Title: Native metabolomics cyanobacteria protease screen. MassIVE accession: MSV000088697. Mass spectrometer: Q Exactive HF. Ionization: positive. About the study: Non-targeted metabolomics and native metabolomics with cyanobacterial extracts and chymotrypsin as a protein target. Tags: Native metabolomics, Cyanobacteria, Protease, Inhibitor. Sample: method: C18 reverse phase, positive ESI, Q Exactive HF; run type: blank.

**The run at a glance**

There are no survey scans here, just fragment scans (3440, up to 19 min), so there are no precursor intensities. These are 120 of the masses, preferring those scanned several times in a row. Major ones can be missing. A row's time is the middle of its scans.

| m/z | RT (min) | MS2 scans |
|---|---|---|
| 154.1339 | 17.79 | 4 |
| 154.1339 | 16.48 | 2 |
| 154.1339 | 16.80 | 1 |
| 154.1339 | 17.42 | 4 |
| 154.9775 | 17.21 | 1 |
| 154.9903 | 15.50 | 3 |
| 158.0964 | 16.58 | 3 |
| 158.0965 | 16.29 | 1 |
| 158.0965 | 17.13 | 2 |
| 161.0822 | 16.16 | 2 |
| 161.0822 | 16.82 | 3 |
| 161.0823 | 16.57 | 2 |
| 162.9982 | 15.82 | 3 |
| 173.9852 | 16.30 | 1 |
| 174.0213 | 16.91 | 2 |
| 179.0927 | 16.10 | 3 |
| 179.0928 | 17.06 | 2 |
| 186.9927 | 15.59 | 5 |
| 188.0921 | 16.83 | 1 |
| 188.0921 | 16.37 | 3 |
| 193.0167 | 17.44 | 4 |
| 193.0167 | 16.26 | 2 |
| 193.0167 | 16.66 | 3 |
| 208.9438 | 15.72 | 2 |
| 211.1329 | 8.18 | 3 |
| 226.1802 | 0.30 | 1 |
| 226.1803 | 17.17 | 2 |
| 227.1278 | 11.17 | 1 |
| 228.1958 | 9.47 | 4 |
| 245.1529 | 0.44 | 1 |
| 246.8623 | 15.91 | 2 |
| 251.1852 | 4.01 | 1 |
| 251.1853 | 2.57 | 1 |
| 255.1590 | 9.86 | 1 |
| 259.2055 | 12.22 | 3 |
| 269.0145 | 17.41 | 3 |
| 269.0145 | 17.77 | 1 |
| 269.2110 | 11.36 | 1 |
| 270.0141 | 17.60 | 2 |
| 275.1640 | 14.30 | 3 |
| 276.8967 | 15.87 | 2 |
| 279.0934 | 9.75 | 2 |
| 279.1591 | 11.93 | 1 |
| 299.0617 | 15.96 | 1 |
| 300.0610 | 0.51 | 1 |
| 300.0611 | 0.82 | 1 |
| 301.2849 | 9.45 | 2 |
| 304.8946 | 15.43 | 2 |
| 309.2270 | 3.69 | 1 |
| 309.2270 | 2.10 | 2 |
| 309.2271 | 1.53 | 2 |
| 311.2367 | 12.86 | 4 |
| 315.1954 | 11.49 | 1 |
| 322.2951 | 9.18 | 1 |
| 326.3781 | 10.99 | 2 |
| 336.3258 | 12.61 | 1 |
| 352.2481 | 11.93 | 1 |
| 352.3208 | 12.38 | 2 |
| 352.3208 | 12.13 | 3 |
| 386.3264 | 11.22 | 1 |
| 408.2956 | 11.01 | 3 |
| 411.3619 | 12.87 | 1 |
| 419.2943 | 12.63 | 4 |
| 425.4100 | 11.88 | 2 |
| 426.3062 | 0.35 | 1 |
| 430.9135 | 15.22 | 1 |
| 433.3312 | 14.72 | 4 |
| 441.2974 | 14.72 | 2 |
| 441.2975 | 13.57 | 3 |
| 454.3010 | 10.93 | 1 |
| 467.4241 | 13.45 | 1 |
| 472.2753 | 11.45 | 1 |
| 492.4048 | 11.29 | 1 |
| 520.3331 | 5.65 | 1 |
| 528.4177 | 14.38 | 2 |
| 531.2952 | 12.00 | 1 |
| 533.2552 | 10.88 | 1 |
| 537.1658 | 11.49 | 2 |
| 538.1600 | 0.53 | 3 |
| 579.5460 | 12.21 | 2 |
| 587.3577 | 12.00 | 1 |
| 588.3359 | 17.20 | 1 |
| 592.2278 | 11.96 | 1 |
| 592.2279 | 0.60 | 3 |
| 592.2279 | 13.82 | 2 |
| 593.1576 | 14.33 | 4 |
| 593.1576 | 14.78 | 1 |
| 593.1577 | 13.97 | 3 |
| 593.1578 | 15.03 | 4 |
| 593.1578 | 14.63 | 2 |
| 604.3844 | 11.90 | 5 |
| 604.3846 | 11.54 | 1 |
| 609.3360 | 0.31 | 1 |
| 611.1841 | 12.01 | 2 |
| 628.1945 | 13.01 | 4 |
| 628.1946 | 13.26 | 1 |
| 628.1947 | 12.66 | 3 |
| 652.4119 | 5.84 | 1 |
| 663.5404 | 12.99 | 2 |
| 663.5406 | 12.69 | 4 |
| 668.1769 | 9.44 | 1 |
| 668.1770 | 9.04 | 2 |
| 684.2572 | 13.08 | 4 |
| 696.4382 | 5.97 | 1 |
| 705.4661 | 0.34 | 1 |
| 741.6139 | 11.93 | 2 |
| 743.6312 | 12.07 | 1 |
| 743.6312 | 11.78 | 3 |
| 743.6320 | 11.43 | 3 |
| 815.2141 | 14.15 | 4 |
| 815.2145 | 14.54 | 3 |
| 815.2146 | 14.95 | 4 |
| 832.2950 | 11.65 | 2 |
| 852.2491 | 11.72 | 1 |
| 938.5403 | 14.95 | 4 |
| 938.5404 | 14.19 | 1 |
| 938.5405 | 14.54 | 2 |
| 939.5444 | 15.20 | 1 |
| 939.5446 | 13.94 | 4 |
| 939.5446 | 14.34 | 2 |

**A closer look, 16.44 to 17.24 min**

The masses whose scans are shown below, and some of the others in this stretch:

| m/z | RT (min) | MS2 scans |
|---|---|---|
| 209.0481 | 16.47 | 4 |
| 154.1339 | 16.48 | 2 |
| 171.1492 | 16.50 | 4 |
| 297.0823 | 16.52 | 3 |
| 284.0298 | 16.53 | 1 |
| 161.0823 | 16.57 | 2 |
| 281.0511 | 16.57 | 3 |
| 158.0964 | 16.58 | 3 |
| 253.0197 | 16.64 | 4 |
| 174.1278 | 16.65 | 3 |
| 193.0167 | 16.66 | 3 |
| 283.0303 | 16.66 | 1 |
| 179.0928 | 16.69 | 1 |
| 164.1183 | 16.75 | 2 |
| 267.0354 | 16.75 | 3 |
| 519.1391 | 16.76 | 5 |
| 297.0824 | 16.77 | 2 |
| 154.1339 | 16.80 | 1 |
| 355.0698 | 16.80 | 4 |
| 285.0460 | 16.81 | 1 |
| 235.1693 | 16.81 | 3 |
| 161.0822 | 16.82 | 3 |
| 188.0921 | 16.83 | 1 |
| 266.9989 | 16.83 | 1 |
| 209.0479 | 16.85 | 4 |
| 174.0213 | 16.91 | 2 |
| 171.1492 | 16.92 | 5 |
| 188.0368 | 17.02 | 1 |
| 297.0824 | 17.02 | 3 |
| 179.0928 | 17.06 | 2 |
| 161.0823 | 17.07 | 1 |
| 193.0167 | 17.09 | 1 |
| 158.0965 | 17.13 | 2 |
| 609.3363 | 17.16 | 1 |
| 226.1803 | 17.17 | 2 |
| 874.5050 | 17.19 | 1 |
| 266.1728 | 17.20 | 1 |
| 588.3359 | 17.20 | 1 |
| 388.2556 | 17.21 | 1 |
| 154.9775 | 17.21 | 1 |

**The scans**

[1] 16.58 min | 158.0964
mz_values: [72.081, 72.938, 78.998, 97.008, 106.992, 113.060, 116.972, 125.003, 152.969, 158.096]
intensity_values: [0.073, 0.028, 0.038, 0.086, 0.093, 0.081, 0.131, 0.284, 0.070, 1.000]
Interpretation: Tentative composition C11H12N+. May be an in-source fragment.

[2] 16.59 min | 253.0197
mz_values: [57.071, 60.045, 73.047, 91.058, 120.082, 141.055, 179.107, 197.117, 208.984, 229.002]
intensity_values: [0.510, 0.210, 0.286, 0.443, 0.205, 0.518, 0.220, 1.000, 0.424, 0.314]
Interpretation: Reads as iron adduct ion (FeC7H17O4S+). A better scan would help confirm this. Confidence 0.90.

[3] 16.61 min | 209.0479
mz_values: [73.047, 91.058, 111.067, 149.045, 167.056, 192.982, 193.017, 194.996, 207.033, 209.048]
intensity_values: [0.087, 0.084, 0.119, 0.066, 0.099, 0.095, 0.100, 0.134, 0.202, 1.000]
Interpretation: Reads as siloxane background ion. Confidence 0.95.

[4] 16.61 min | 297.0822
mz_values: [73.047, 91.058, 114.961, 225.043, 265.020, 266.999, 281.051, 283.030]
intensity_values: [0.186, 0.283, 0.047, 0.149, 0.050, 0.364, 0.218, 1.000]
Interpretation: Reads as iron adduct ion (FeC10H25O4S+). Confidence 0.68.

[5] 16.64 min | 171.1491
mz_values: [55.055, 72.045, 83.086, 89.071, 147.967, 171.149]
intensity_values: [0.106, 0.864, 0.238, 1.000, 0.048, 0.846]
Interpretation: Ion C9H19N2O+, likely [M+H]+ of C9H18N2O; structure open. Confidence 0.88.
Structure candidates for C9H18N2O [M+H]+, most likely first: 3-Cyclohexyl-1,1-dimethylurea, CN(C)C(=O)NC1CCCCC1 0.27; other 0.73
Peaks: 55.055 C4H7+ (C5H12N2O lost); 72.045 C3H6NO+ (C6H13N lost); 83.086 C6H11+ (C3H8N2O lost); 89.071 C3H9N2O+ (C6H10 lost); 171.149 C9H19N2O+ (precursor)

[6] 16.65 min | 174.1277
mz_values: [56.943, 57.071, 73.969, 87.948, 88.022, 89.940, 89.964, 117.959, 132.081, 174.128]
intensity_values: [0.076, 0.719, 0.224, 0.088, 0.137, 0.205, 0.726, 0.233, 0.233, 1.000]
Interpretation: Ion C12H16N+, likely [M+H]+ of C12H15N; structure open.

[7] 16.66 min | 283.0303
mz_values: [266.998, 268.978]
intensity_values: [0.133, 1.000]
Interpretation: Reads as inorganic or metal-containing ion. Confidence 0.80.

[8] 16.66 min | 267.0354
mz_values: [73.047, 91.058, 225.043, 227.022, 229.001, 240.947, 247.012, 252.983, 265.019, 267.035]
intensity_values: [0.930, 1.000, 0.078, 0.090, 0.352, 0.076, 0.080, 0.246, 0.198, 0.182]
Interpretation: Reads as metal adduct ion. A better scan would help confirm this. Confidence 0.95.

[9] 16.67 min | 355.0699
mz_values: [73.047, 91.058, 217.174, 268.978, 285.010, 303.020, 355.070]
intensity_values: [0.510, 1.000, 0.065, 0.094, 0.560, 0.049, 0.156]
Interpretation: Reads as siloxane background ion. Confidence 0.95.

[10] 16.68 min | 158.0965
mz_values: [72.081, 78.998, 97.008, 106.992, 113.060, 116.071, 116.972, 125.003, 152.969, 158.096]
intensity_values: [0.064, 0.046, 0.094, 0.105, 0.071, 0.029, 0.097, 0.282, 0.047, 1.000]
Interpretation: No confident match or formula.

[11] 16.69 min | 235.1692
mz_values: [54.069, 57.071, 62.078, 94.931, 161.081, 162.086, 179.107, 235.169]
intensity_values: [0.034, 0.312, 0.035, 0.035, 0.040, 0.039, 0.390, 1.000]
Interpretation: [M+H]+ of C15H22O2; best candidate, uncertain: 3,5-Ditert-butyl-4-hydroxybenzaldehyde, CC(C)(C)c1cc(C=O)cc(C(C)(C)C)c1O. Confidence 0.52.
Structure candidates for C15H22O2 [M+H]+, most likely first: 3,5-Ditert-butyl-4-hydroxybenzaldehyde, CC(C)(C)c1cc(C=O)cc(C(C)(C)C)c1O 0.52; 3,5-Di-tert-butylsalicylaldehyde, CC(C)(C)c1cc(C=O)c(O)c(C(C)(C)C)c1 0.07; 1-(4-butoxyphenyl)pentan-1-one, CCCCOc1ccc(C(=O)CCCC)cc1 0.04; other 0.37
Peaks: 57.071 C4H9+ (C11H14O2 lost); 179.107 C11H15O2+ (C4H8 lost); 235.169 C15H23O2+ (precursor)

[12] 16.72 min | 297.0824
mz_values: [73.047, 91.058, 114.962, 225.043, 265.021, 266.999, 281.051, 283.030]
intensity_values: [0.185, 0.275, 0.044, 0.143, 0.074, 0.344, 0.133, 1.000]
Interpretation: Reads as iron adduct ion (FeC10H25O4S+). Confidence 0.68.

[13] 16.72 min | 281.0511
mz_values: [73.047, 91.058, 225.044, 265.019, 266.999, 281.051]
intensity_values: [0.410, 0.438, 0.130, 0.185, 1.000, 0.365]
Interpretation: Reads as siloxane background ion. Confidence 0.95.

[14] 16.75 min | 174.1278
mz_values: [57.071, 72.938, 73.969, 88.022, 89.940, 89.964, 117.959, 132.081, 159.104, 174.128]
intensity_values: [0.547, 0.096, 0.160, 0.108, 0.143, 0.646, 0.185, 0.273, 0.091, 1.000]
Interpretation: Ion C12H16N+, likely [M+H]+ of C12H15N; structure open.

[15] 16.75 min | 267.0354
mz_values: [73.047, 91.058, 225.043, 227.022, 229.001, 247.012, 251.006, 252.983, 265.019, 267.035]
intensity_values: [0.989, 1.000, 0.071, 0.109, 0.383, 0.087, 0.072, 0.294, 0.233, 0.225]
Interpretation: Reads as metal adduct ion. A better scan would help confirm this. Confidence 0.95.

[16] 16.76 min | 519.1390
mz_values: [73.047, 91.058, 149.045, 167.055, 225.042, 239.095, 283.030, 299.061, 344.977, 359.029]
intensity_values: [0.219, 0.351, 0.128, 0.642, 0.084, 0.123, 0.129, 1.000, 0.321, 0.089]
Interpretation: Reads as siloxane background ion. Confidence 0.95.

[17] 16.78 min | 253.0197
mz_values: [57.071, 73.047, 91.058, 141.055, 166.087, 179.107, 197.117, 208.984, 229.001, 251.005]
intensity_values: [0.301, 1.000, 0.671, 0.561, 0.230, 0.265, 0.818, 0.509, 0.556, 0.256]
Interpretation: Reads as iron adduct ion (FeC7H17O4S+). A better scan would help confirm this. Confidence 0.90.

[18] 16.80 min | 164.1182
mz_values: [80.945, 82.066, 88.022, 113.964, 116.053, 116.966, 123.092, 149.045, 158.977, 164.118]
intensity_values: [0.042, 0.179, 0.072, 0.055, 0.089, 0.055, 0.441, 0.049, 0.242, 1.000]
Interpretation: Tentative composition C9H14N3+. Confidence 0.81.
Peaks: 82.066 C5H8N+ (C4H6N2 lost); 123.092 C7H11N2+ (C2H3N lost); 164.118 C9H14N3+ (precursor)

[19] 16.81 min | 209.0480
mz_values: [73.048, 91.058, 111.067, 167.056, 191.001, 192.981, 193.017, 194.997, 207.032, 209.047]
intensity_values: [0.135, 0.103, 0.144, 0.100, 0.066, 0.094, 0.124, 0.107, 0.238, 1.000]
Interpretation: Reads as siloxane background ion. Confidence 0.95.

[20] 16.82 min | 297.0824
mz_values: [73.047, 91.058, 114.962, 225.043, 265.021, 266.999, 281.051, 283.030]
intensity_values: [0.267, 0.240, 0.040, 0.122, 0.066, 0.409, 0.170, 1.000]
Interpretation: Reads as iron adduct ion (FeC10H25O4S+). Confidence 0.68.

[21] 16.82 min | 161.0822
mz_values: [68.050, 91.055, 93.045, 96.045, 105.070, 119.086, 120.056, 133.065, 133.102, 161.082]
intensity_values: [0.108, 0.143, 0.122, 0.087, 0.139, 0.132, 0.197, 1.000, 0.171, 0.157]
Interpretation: Tentative composition C8H9N4+.

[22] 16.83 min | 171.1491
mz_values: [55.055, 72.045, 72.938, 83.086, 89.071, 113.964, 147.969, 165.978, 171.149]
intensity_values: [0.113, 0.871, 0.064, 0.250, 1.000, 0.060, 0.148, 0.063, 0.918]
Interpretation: [M+H]+ of C9H18N2O; best candidate, uncertain: 3-Cyclohexyl-1,1-dimethylurea, CN(C)C(=O)NC1CCCCC1. Confidence 0.52.
Structure candidates for C9H18N2O [M+H]+, most likely first: 3-Cyclohexyl-1,1-dimethylurea, CN(C)C(=O)NC1CCCCC1 0.52; other 0.48
Peaks: 55.055 C4H7+ (C5H12N2O lost); 72.045 C3H6NO+ (C6H13N lost); 83.086 C6H11+ (C3H8N2O lost); 89.071 C3H9N2O+ (C6H10 lost); 171.149 C9H19N2O+ (precursor)

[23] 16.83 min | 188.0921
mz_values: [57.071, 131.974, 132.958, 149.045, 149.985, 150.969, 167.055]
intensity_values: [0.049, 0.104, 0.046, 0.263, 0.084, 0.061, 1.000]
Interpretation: Reads as siloxane background ion. Confidence 0.95.

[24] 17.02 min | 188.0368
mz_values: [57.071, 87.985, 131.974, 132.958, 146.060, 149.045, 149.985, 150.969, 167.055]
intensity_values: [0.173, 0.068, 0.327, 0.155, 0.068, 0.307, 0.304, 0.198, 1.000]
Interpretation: Neutral losses: C4H8 to 131.974. Low-mass fragments fit 57.071 C4H9+.

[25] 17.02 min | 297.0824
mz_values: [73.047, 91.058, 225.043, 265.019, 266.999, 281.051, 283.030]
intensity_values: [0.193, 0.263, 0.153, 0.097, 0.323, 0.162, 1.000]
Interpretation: Reads as iron adduct ion (FeC10H25O4S+). Confidence 0.68.

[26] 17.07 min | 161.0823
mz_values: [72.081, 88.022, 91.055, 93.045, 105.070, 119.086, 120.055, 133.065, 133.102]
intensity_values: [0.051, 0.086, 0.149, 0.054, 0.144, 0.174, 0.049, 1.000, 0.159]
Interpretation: Tentative composition C8H9N4+.

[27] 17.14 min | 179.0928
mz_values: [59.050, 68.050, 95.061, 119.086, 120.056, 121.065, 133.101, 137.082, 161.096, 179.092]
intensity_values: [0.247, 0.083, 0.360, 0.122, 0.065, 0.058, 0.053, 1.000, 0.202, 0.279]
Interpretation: Ion C8H11N4O+, likely [M+H]+ of C8H10N4O; structure open. Confidence 0.88.
Peaks: 59.050 C3H7O+ (C5H4N4 lost); 68.050 C4H6N+ (C4H5N3O lost); 95.061 C5H7N2+ (C3H4N2O lost); 120.056 C6H6N3+ (C2H5NO lost); 137.082 C6H9N4+ (C2H2O lost); 179.092 C8H11N4O+ (precursor)

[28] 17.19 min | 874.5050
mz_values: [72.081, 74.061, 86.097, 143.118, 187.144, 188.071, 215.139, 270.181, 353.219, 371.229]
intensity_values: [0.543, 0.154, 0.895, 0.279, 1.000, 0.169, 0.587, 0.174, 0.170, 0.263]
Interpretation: Low-mass fragments fit 86.097 C5H12N+, 74.061 C3H8NO+, 72.081 C4H10N+. Possible markers: 86.097 (leucine or isoleucine immonium).

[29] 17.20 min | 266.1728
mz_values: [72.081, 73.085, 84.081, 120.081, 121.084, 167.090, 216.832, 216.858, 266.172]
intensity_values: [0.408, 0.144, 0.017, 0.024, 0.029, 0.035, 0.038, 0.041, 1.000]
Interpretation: Low-mass fragments fit 72.081 C4H10N+.

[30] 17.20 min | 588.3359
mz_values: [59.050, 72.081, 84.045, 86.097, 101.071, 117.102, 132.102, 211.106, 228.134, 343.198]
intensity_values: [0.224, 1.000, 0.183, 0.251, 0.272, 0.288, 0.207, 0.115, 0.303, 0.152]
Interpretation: Low-mass fragments fit 117.102 C5H13N2O+, 101.071 C4H9N2O+, 86.097 C5H12N+, 84.045 C4H6NO+, 72.081 C4H10N+, 59.050 C3H7O+. Possible markers: 86.097 (leucine or isoleucine immonium), 84.045 (glutamate or glutamine fragment).

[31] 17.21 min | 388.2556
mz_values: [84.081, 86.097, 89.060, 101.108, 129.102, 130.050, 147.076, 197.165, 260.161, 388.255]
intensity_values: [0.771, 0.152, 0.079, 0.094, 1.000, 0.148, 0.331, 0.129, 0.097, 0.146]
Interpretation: Ion C17H34N5O5+, likely [M+H]+ of C17H33N5O5; structure open. Confidence 0.99.
Structure candidates for C17H33N5O5 [M+H]+, most likely first: Lys-Leu-Gln, CC(C)CC(NC(=O)C(N)CCCCN)C(=O)NC(CCC(N)=O)C(=O)O 0.14; Lys-Ile-Gln, CCC(C)C(NC(=O)C(N)CCCCN)C(=O)NC(CCC(N)=O)C(=O)O 0.04; other 0.82
Peaks: 84.081 C5H10N+; 86.097 C5H12N+; 101.108 C5H13N2+; 129.102 C6H13N2O+; 130.050 C5H8NO3+; 147.076 C5H11N2O3+; 197.165 C11H21N2O+ (C6H13N3O4 lost); 260.161 C11H22N3O4+ (C6H12N2O lost); 388.255 C17H34N5O5+ (precursor)

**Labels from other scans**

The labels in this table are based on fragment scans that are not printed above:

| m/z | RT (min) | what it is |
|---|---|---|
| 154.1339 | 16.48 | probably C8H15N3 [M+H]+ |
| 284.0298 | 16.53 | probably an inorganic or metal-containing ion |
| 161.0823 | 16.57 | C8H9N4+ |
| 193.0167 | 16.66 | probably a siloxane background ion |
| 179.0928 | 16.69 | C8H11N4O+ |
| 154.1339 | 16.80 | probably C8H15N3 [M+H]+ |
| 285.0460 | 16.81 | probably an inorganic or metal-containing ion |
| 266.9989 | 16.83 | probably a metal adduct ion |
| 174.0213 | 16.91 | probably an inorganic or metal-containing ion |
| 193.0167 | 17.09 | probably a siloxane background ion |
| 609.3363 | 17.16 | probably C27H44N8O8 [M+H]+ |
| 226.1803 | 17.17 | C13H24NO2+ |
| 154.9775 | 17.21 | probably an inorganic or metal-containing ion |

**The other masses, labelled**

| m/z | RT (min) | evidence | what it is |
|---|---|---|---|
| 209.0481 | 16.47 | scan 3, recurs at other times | probably a siloxane background ion (perhaps background, or a peak's tail) |
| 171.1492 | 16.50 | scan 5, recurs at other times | probably C9H18N2O [M+H]+ (perhaps background, or a peak's tail) |
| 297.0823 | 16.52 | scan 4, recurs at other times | probably an iron adduct ion (perhaps background, or a peak's tail) |
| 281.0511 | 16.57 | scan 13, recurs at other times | probably a siloxane background ion (perhaps background, or a peak's tail) |
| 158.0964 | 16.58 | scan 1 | tentatively C11H12N+ |
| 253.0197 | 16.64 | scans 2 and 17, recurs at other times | probably an iron adduct ion (perhaps background, or a peak's tail) |
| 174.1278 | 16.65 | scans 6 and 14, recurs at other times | probably C12H15N [M+H]+ (perhaps background, or a peak's tail) |
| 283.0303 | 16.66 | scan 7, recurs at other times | probably an inorganic or metal-containing ion (perhaps background, or a peak's tail) |
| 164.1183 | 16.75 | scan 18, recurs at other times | tentatively C9H14N3+ (perhaps background, or a peak's tail) |
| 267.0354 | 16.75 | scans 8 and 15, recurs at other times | probably a metal adduct ion (perhaps background, or a peak's tail) |
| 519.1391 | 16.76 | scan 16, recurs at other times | probably a siloxane background ion (perhaps background, or a peak's tail) |
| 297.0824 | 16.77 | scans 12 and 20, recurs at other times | probably an iron adduct ion (perhaps background, or a peak's tail) |
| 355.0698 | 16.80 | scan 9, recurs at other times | probably a siloxane background ion (perhaps background, or a peak's tail) |
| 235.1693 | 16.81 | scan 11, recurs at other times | tentatively 3,5-Ditert-butyl-4-hydroxybenzaldehyde, C15H22O2 [M+H]+, usually a lab contaminant (perhaps background, or a peak's tail) |
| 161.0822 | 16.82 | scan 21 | tentatively C8H9N4+ |
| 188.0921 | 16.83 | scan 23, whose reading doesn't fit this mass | no label |
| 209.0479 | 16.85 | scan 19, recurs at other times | probably a siloxane background ion (perhaps background, or a peak's tail) |
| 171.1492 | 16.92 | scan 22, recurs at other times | tentatively 3-Cyclohexyl-1,1-dimethylurea, C9H18N2O [M+H]+ (perhaps background, or a peak's tail) |
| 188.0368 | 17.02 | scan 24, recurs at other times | no label (perhaps background, or a peak's tail) |
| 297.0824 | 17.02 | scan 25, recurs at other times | probably an iron adduct ion (perhaps background, or a peak's tail) |
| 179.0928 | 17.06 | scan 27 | probably C8H10N4O [M+H]+ |
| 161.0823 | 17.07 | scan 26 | tentatively C8H9N4+ |
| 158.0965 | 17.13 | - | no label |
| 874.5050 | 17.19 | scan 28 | no label |
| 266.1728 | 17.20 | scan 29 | no label |
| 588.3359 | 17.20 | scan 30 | no label |
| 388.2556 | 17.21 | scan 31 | probably C17H33N5O5 [M+H]+ |